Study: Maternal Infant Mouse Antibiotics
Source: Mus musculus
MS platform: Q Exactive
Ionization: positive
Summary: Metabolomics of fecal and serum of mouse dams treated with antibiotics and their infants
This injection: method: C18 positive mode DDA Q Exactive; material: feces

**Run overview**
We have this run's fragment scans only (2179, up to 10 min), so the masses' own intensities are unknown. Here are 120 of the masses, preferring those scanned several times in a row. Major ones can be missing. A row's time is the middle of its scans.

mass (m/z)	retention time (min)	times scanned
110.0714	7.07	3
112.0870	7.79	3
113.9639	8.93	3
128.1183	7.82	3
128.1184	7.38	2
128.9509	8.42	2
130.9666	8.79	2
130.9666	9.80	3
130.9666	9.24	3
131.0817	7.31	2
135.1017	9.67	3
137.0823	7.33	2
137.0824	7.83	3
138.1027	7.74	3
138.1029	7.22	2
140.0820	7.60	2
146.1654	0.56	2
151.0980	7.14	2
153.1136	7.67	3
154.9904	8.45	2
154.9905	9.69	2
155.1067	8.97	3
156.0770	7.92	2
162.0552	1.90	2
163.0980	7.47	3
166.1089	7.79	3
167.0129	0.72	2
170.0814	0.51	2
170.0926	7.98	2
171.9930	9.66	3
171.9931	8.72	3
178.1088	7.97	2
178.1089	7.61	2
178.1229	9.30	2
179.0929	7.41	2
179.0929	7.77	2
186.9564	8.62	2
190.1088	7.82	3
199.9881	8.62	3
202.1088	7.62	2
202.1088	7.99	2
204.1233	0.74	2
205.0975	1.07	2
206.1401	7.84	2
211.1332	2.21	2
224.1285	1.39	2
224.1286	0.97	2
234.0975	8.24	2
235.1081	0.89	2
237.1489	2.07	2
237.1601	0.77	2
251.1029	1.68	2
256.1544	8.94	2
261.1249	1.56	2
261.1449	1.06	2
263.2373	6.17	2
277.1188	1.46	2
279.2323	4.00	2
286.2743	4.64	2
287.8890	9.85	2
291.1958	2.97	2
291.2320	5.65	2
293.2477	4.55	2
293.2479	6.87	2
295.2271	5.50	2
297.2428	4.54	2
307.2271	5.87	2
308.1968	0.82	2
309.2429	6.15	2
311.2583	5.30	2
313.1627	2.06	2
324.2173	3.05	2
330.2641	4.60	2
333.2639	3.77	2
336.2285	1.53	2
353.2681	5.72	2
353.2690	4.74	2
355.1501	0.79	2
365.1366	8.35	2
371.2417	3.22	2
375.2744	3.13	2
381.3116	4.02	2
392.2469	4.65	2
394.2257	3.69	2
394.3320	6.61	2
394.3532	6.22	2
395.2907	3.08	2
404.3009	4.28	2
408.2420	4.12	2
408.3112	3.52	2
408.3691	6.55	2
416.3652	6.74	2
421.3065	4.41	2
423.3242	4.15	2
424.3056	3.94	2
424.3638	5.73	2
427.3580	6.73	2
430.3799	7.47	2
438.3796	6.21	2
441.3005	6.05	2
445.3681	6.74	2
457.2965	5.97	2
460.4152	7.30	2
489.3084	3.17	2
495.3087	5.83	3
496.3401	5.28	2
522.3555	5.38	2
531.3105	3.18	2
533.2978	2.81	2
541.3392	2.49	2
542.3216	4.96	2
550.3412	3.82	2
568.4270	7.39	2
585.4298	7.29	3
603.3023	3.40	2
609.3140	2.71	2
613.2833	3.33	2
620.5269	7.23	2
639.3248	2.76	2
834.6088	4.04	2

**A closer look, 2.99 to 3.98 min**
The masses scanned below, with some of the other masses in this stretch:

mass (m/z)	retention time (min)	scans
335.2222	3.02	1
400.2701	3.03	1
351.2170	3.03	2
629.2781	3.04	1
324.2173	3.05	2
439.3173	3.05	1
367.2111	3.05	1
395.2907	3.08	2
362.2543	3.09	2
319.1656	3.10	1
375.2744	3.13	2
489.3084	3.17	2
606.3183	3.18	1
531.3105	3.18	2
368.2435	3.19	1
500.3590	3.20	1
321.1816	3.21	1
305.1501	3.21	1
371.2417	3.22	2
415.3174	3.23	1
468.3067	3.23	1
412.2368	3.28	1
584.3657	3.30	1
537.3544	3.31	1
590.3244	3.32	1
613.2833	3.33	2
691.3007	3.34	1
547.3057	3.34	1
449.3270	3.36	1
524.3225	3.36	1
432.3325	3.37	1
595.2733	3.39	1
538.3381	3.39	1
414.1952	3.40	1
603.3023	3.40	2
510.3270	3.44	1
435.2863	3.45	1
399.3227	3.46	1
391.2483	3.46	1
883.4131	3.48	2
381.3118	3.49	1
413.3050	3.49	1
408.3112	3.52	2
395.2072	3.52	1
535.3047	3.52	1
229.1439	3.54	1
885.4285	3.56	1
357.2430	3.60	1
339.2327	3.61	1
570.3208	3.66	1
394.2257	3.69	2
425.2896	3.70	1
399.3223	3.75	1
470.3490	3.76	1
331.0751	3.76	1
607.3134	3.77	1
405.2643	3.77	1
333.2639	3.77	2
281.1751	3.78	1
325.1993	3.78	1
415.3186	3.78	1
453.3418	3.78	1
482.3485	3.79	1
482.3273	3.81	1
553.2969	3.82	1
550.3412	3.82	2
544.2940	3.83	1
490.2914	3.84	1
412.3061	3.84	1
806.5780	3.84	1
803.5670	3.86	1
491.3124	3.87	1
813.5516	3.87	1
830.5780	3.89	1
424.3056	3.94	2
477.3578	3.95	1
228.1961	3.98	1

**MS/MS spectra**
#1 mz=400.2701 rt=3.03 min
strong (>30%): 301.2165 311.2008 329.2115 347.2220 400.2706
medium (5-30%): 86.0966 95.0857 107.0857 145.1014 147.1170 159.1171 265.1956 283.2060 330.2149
Ion formula C21H38NO6+; adduct and structure open.
Peak formulas, by exact mass:
  400.2706 C21H38NO6+ (precursor)
  347.2220 C21H31O4+
  329.2115 C21H29O3+
  311.2008 C21H27O2+
  301.2165 C20H29O2+
  283.2060 C20H27O+
  265.1956 C20H25+
  159.1171 C12H15+
  147.1170 C11H15+
  145.1014 C11H13+
  107.0857 C8H11+
  95.0857 C7H11+

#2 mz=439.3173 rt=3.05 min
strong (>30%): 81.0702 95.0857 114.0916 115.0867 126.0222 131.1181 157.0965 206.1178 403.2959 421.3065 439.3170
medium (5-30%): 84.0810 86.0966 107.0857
Tentative composition C24H43N2O5+.
Peak formulas, by exact mass:
  439.3170 C24H43N2O5+ (precursor)
  421.3065 C24H41N2O4+
  403.2959 C24H39N2O3+
  206.1178 C12H16NO2+
  157.0965 C7H13N2O2+
  131.1181 C6H15N2O+
  115.0867 C5H11N2O+
  114.0916 C6H12NO+
  107.0857 C8H11+
  95.0857 C7H11+
  86.0966 C5H12N+
  84.0810 C5H10N+
  81.0702 C6H9+

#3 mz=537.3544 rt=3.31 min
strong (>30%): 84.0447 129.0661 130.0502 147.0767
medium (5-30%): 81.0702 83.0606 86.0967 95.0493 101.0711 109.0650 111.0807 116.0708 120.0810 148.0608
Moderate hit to Gln-CA, CC(CCC(=O)NC(CCC(N)=O)C(=O)O)C1CCC2C3C(O)CC4CC(O)CCC4(C)C3CC(O)C12C; C29H48N2O7 as [M+H]+. The formula is firmer than the structure. Alternative with the same formula: Gln-aMCA (CC(CCC(=O)NC(CCC(N)=O)C(=O)O)C1CCC2C3C(O)C(O)C4CC(O)CCC4(C)C3CCC12C).
Peak formulas, by exact mass:
  147.0767 C5H11N2O3+
  130.0502 C5H8NO3+
  129.0661 C5H9N2O2+
  101.0711 C4H9N2O+
  84.0447 C4H6NO+
  83.0606 C4H7N2+
  81.0702 C6H9+

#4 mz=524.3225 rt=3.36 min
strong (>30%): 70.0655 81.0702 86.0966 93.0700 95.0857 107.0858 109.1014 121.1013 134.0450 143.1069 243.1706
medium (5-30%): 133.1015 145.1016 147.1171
Ion formula C28H46NO8+; adduct and structure open.
Peak formulas, by exact mass:
  147.1171 C11H15+
  145.1016 C11H13+
  143.1069 C8H15O2+
  134.0450 C4H8NO4+
  133.1015 C10H13+
  109.1014 C8H13+
  107.0858 C8H11+
  95.0857 C7H11+
  93.0700 C7H9+
  86.0966 C5H12N+
  81.0702 C6H9+
  70.0655 C4H8N+

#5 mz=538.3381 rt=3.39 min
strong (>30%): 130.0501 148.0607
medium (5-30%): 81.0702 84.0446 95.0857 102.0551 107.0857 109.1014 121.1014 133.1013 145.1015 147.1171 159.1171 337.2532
Likely formula C29H47NO8 ([M+H]+, ion C29H48NO8+). Class: Steroids and steroid derivatives.
Peak formulas, by exact mass:
  159.1171 C12H15+
  148.0607 C5H10NO4+
  147.1171 C11H15+
  145.1015 C11H13+
  133.1013 C10H13+
  130.0501 C5H8NO3+
  109.1014 C8H13+
  107.0857 C8H11+
  102.0551 C4H8NO2+
  95.0857 C7H11+
  84.0446 C4H6NO+
  81.0702 C6H9+

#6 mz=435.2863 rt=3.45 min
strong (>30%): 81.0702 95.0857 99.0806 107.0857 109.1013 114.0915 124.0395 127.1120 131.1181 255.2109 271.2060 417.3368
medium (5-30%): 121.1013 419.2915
Small ions: 131.1181 C6H15N2O+, 127.1120 C8H15O+, 124.0395 C6H6NO2+, 114.0915 C6H12NO+, 109.1013 C8H13+, 107.0857 C8H11+, 99.0806 C6H11O+, 95.0857 C7H11+, 81.0702 C6H9+. Ranked ion formulas (unconfirmed): C24H39N2O5+ 0.41. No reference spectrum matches.

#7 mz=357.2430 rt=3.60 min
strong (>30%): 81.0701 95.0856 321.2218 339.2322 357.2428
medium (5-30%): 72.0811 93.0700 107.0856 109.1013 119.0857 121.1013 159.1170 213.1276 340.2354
Ion formula C23H33O3+; adduct and structure open.
Peak formulas, by exact mass:
  357.2428 C23H33O3+ (precursor)
  339.2322 C23H31O2+
  321.2218 C23H29O+
  213.1276 C15H17O+
  159.1170 C12H15+
  119.0857 C9H11+
  109.1013 C8H13+
  107.0856 C8H11+
  95.0856 C7H11+
  93.0700 C7H9+
  81.0701 C6H9+

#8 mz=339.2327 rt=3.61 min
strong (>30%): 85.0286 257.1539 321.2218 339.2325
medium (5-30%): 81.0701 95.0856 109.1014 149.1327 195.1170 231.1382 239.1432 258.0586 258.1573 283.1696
Ion formula C23H31O2+; adduct and structure open.
Peak formulas, by exact mass:
  339.2325 C23H31O2+ (precursor)
  321.2218 C23H29O+
  283.1696 C19H23O2+
  257.1539 C17H21O2+
  239.1432 C17H19O+
  231.1382 C15H19O2+
  195.1170 C15H15+
  149.1327 C11H17+
  109.1014 C8H13+
  95.0856 C7H11+
  85.0286 C4H5O2+
  81.0701 C6H9+

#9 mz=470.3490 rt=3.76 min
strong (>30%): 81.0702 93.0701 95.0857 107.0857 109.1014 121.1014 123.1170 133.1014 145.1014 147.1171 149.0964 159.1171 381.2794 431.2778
Small ions: 159.1171 C12H15+, 149.0964 C10H13O+, 147.1171 C11H15+, 145.1014 C11H13+, 133.1014 C10H13+, 123.1170 C9H15+, 109.1014 C8H13+, 107.0857 C8H11+, 95.0857 C7H11+, 93.0701 C7H9+, 81.0702 C6H9+. No confident formula. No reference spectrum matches.

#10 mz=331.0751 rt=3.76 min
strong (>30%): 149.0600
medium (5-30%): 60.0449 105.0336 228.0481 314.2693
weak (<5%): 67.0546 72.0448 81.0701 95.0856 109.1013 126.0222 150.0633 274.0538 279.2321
Ranked ion formulas (unconfirmed): C16H15N2O4S+ 0.70; C10H16N2NaO9+ 0.22. The first would be C16H14N2O4S as [M+H]+. Assuming C16H15N2O4S+: peaks explained: 228.0481 C13H10NOS+, 149.0600 C9H9O2+, 105.0336 C7H5O+, 81.0701 C6H9+, 60.0449 C2H6NO+. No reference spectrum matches.

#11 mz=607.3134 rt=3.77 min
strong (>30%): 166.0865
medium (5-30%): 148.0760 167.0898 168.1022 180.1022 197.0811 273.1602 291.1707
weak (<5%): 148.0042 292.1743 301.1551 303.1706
Tentative composition C33H43N4O7+.
Peak formulas, by exact mass:
  291.1707 C16H23N2O3+
  273.1602 C16H21N2O2+
  197.0811 C10H13O4+
  180.1022 C10H14NO2+
  168.1022 C9H14NO2+
  166.0865 C9H12NO2+
  148.0760 C9H10NO+

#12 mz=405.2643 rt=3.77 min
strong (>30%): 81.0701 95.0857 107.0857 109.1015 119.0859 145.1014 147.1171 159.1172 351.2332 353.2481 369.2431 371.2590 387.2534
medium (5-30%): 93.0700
Ion formula C24H37O5+; adduct and structure open. Class: Steroids and steroid derivatives.
Peak formulas, by exact mass:
  387.2534 C24H35O4+
  369.2431 C24H33O3+
  351.2332 C24H31O2+
  159.1172 C12H15+
  147.1171 C11H15+
  145.1014 C11H13+
  119.0859 C9H11+
  109.1015 C8H13+
  107.0857 C8H11+
  95.0857 C7H11+
  93.0700 C7H9+
  81.0701 C6H9+

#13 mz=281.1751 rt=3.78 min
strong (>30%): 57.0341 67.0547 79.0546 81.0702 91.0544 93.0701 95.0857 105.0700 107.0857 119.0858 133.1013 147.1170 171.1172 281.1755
Ion formula C16H25O4+; adduct and structure open.
Peak formulas, by exact mass:
  281.1755 C16H25O4+ (precursor)
  171.1172 C13H15+
  147.1170 C11H15+
  133.1013 C10H13+
  119.0858 C9H11+
  107.0857 C8H11+
  105.0700 C8H9+
  95.0857 C7H11+
  93.0701 C7H9+
  91.0544 C7H7+
  81.0702 C6H9+
  79.0546 C6H7+
  67.0547 C5H7+
  57.0341 C3H5O+

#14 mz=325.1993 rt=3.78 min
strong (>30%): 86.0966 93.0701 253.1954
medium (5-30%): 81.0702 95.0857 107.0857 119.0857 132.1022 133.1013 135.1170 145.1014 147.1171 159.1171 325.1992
Small ions: 159.1171 C12H15+, 147.1171 C11H15+, 145.1014 C11H13+, 135.1170 C10H15+, 133.1013 C10H13+, 132.1022 C6H14NO2+, 119.0857 C9H11+, 107.0857 C8H11+, 95.0857 C7H11+, 93.0701 C7H9+, 86.0966 C5H12N+, 81.0702 C6H9+. No confident formula. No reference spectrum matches.

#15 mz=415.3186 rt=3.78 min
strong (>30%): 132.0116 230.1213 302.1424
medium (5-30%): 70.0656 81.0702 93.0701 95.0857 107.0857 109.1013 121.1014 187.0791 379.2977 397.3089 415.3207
Losses from the precursor: H2O to 397.3089. Small ions: 109.1013 C8H13+, 107.0857 C8H11+, 95.0857 C7H11+, 93.0701 C7H9+, 81.0702 C6H9+, 70.0656 C4H8N+. No confident formula. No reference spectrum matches.

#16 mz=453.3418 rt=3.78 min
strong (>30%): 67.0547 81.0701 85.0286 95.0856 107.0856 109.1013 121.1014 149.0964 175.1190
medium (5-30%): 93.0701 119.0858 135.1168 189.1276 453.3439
Small ions: 149.0964 C10H13O+, 135.1168 C10H15+, 119.0858 C9H11+, 109.1013 C8H13+, 107.0856 C8H11+, 95.0856 C7H11+, 93.0701 C7H9+, 85.0286 C4H5O2+, 81.0701 C6H9+, 67.0547 C5H7+. No confident formula. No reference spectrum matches.

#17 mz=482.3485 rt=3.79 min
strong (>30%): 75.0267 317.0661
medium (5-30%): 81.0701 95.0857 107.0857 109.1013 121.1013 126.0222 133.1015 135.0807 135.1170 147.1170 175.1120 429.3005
Likely formula C27H44O6 ([M+NH4]+, ion C27H48NO6+). A better scan would help confirm this.
Peak formulas, by exact mass:
  429.3005 C27H41O4+
  175.1120 C12H15O+
  147.1170 C11H15+
  135.1170 C10H15+
  135.0807 C9H11O+
  133.1015 C10H13+
  109.1013 C8H13+
  107.0857 C8H11+
  95.0857 C7H11+
  81.0701 C6H9+

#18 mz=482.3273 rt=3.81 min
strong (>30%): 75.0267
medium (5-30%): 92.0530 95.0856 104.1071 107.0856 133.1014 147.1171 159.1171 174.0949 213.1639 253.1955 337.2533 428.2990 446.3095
Small ions: 159.1171 C12H15+, 147.1171 C11H15+, 133.1014 C10H13+, 107.0856 C8H11+, 104.1071 C5H14NO+, 95.0856 C7H11+. No confident formula. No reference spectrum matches.

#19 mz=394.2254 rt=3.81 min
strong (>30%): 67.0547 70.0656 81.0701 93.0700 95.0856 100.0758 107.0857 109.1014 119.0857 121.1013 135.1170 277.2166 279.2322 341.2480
Tentative composition C18H36NO6S+.
Peak formulas, by exact mass:
  135.1170 C10H15+
  119.0857 C9H11+
  109.1014 C8H13+
  107.0857 C8H11+
  95.0856 C7H11+
  93.0700 C7H9+
  81.0701 C6H9+
  67.0547 C5H7+

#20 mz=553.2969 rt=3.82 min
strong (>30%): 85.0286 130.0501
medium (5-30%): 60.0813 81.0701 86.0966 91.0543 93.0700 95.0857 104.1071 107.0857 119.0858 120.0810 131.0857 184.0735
Tentative composition C23H42N6NaO8+. This spectrum alone may not be enough to confirm it.
Peak formulas, by exact mass:
  131.0857 C10H11+
  130.0501 C5H8NO3+
  120.0810 C8H10N+
  119.0858 C9H11+
  107.0857 C8H11+
  104.1071 C5H14NO+
  95.0857 C7H11+
  93.0700 C7H9+
  91.0543 C7H7+
  86.0966 C5H12N+
  85.0286 C4H5O2+
  81.0701 C6H9+
  60.0813 C3H10N+

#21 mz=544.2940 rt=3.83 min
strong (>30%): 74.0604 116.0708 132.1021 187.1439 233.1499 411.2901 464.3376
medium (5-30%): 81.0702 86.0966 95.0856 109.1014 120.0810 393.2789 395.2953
Losses from the precursor: SO3 to 464.3376. Small ions: 132.1021 C6H14NO2+, 120.0810 C8H10N+, 116.0708 C5H10NO2+, 109.1014 C8H13+, 95.0856 C7H11+, 86.0966 C5H12N+, 81.0702 C6H9+, 74.0604 C3H8NO+. No confident formula. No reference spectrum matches.

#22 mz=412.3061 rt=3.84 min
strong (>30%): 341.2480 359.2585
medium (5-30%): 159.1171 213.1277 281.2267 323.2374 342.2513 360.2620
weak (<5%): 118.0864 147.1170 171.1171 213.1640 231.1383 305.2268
Tentatively Norcholic acid, CC(CC(=O)O)C1CCC2C3C(O)CC4CC(O)CCC4(C)C3CC(O)C12C (C23H38O5, [M+NH4]+).
Ranked candidates for C23H38O5 [M+NH4]+:
  Norcholic acid, CC(CC(=O)O)C1CCC2C3C(O)CC4CC(O)CCC4(C)C3CC(O)C12C: 53%
  CC(CCC(=O)O)C1CCC2C1C(O)CC1C2C(O)CC2CC(O)CCC21C: 8%
  CC(CCC(=O)O)C1CCC2C3C(O)CC4CC(O)CCC4C3CC(O)C12C: 5%
  Noravicholic acid, CC(CC(=O)O)C1C(O)CC2C3C(O)CC4CC(O)CCC4(C)C3CCC21C: 4%
  CC(CCC(=O)O)C1C(O)CC2C1CCC1C2C(O)CC2CC(O)CCC21C: 4%
  not listed: 26%
Peak formulas, by exact mass:
  359.2585 C23H35O3+
  341.2480 C23H33O2+
  323.2374 C23H31O+
  281.2267 C21H29+
  213.1640 C16H21+
  213.1277 C15H17O+
  171.1171 C13H15+
  159.1171 C12H15+

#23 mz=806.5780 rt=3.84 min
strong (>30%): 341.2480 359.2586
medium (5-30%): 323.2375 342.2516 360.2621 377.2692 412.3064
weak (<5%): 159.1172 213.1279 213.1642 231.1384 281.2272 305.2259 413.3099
Elutes with scan 22, and the two masses fit one molecule, C23H38O5, as [M+NH4]+ there and [2M+NH4]+ here. [2M+NH4]+ of C23H38O5; probably Norcholic acid, CC(CC(=O)O)C1CCC2C3C(O)CC4CC(O)CCC4(C)C3CC(O)C12C or a near isomer. Another ion of the same compound would help confirm this.
Peak formulas, by exact mass:
  412.3064 C23H42NO5+
  377.2692 C23H37O4+
  359.2586 C23H35O3+
  341.2480 C23H33O2+
  323.2375 C23H31O+
  281.2272 C21H29+

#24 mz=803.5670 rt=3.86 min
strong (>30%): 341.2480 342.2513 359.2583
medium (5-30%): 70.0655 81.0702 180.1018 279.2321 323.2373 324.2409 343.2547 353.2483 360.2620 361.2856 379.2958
Small ions: 81.0702 C6H9+, 70.0655 C4H8N+. No confident formula. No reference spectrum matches.

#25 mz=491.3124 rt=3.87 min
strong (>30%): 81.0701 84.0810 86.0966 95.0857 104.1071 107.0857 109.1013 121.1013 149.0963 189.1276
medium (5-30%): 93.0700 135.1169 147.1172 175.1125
Tentative composition C27H43N2O6+. A better scan would help confirm this.
Peak formulas, by exact mass:
  189.1276 C13H17O+
  175.1125 C12H15O+
  149.0963 C10H13O+
  147.1172 C11H15+
  135.1169 C10H15+
  109.1013 C8H13+
  107.0857 C8H11+
  104.1071 C5H14NO+
  95.0857 C7H11+
  93.0700 C7H9+
  86.0966 C5H12N+
  84.0810 C5H10N+
  81.0701 C6H9+

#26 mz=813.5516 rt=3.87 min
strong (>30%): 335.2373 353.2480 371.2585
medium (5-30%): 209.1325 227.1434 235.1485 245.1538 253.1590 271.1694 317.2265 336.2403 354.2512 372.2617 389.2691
Ion formula C48H77O10+; adduct and structure open.
Peak formulas, by exact mass:
  389.2691 C24H37O4+
  371.2585 C24H35O3+
  353.2480 C24H33O2+
  335.2373 C24H31O+
  317.2265 C24H29+
  271.1694 C18H23O2+
  253.1590 C18H21O+
  245.1538 C16H21O2+
  235.1485 C18H19+
  227.1434 C16H19O+
  209.1325 C16H17+

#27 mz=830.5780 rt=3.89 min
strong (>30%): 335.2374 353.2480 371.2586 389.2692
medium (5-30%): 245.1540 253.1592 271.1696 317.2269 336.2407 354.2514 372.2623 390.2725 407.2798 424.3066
[2M+NH4]+ of C24H38O5; probably 3-Dehydrocholic acid, CC(CCC(=O)O)C1CCC2C3C(O)CC4CC(=O)CCC4(C)C3CC(O)C12C or a near isomer. Another ion of the same compound would help confirm this.
Peak formulas, by exact mass:
  424.3066 C24H42NO5+
  407.2798 C24H39O5+
  389.2692 C24H37O4+
  371.2586 C24H35O3+
  353.2480 C24H33O2+
  335.2374 C24H31O+
  317.2269 C24H29+
  271.1696 C18H23O2+
  253.1592 C18H21O+
  245.1540 C16H21O2+

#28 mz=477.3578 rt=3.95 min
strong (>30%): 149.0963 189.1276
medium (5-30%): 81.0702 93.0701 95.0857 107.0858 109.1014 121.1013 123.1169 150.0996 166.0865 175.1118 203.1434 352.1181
Likely formula C29H48O5 ([M+H]+, ion C29H49O5+).
Peak formulas, by exact mass:
  203.1434 C14H19O+
  189.1276 C13H17O+
  175.1118 C12H15O+
  149.0963 C10H13O+
  123.1169 C9H15+
  109.1014 C8H13+
  107.0858 C8H11+
  95.0857 C7H11+
  93.0701 C7H9+
  81.0702 C6H9+

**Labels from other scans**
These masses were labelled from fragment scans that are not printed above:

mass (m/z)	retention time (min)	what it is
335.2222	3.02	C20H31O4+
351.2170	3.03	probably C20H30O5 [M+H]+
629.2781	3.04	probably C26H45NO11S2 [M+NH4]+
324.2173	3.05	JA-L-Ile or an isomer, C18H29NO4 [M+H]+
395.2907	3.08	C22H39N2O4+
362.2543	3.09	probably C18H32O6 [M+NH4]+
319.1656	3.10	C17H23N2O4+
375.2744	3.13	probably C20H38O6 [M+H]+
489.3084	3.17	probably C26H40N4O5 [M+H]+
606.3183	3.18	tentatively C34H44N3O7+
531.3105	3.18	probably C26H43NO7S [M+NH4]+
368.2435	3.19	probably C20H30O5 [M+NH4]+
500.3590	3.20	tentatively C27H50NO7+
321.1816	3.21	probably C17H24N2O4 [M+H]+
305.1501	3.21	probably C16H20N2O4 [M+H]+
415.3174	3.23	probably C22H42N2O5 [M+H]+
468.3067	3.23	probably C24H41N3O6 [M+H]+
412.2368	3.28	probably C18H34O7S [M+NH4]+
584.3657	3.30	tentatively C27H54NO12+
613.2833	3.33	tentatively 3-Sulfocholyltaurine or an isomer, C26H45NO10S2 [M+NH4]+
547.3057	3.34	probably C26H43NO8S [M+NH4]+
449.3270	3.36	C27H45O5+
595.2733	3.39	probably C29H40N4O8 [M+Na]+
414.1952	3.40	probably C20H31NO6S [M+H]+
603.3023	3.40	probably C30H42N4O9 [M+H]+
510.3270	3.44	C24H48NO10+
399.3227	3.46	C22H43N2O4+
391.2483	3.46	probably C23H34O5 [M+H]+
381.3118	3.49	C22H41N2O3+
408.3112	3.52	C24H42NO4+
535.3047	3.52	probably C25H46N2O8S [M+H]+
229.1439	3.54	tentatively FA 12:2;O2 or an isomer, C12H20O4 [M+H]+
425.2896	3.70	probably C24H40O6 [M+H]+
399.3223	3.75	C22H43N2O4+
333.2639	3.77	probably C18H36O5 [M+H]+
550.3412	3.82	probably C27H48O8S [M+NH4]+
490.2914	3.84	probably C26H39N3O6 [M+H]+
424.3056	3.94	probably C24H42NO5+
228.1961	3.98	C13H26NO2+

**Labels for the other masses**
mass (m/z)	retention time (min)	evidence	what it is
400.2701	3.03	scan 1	C21H38NO6+
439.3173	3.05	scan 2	tentatively C24H43N2O5+
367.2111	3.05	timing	probably [M+Na]+ of the molecule that gives 362.2543 (C18H32O6)
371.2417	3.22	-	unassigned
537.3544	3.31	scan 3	tentatively Gln-CA or an isomer, C29H48N2O7 [M+H]+
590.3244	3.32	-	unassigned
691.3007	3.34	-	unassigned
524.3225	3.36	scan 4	C28H46NO8+
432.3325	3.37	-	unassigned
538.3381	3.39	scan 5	probably C29H47NO8 [M+H]+
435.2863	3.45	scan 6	unassigned
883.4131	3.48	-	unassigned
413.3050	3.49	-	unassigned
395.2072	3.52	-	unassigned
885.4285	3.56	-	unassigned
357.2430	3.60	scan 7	C23H33O3+
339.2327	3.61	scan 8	C23H31O2+
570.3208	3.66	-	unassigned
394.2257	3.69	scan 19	tentatively C18H36NO6S+
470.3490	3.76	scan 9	unassigned
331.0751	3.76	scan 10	unassigned
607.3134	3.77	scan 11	tentatively C33H43N4O7+
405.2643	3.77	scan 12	C24H37O5+
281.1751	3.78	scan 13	C16H25O4+
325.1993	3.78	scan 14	unassigned
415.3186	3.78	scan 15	unassigned
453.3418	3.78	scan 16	unassigned
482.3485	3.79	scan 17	probably C27H44O6 [M+NH4]+
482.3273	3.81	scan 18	unassigned
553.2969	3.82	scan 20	tentatively C23H42N6NaO8+
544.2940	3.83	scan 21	unassigned
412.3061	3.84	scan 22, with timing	probably [M+NH4]+ of the molecule that gives 806.5780 (likely Norcholic acid or an isomer)
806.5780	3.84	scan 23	likely Norcholic acid or an isomer, C23H38O5 [2M+NH4]+
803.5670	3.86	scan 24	unassigned
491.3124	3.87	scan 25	tentatively C27H43N2O6+
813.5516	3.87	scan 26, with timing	probably [2M+H]+ of the molecule that gives 830.5780 (likely 3-Dehydrocholic acid or an isomer)
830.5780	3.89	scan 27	likely 3-Dehydrocholic acid or an isomer, C24H38O5 [2M+NH4]+
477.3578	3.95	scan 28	probably C29H48O5 [M+H]+

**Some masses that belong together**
- At 3.09 min, 2 masses probably come from one molecule, C18H32O6: 362.2543 [M+NH4]+ and 367.2111 [M+Na]+.
- At 3.84 min, 2 masses probably come from one molecule, likely Norcholic acid or an isomer (C23H38O5): 806.5780 [2M+NH4]+ and 412.3061 [M+NH4]+.
- At 3.89 min, 2 masses probably come from one molecule, likely 3-Dehydrocholic acid or an isomer (C24H38O5): 830.5780 [2M+NH4]+ and 813.5516 [2M+H]+.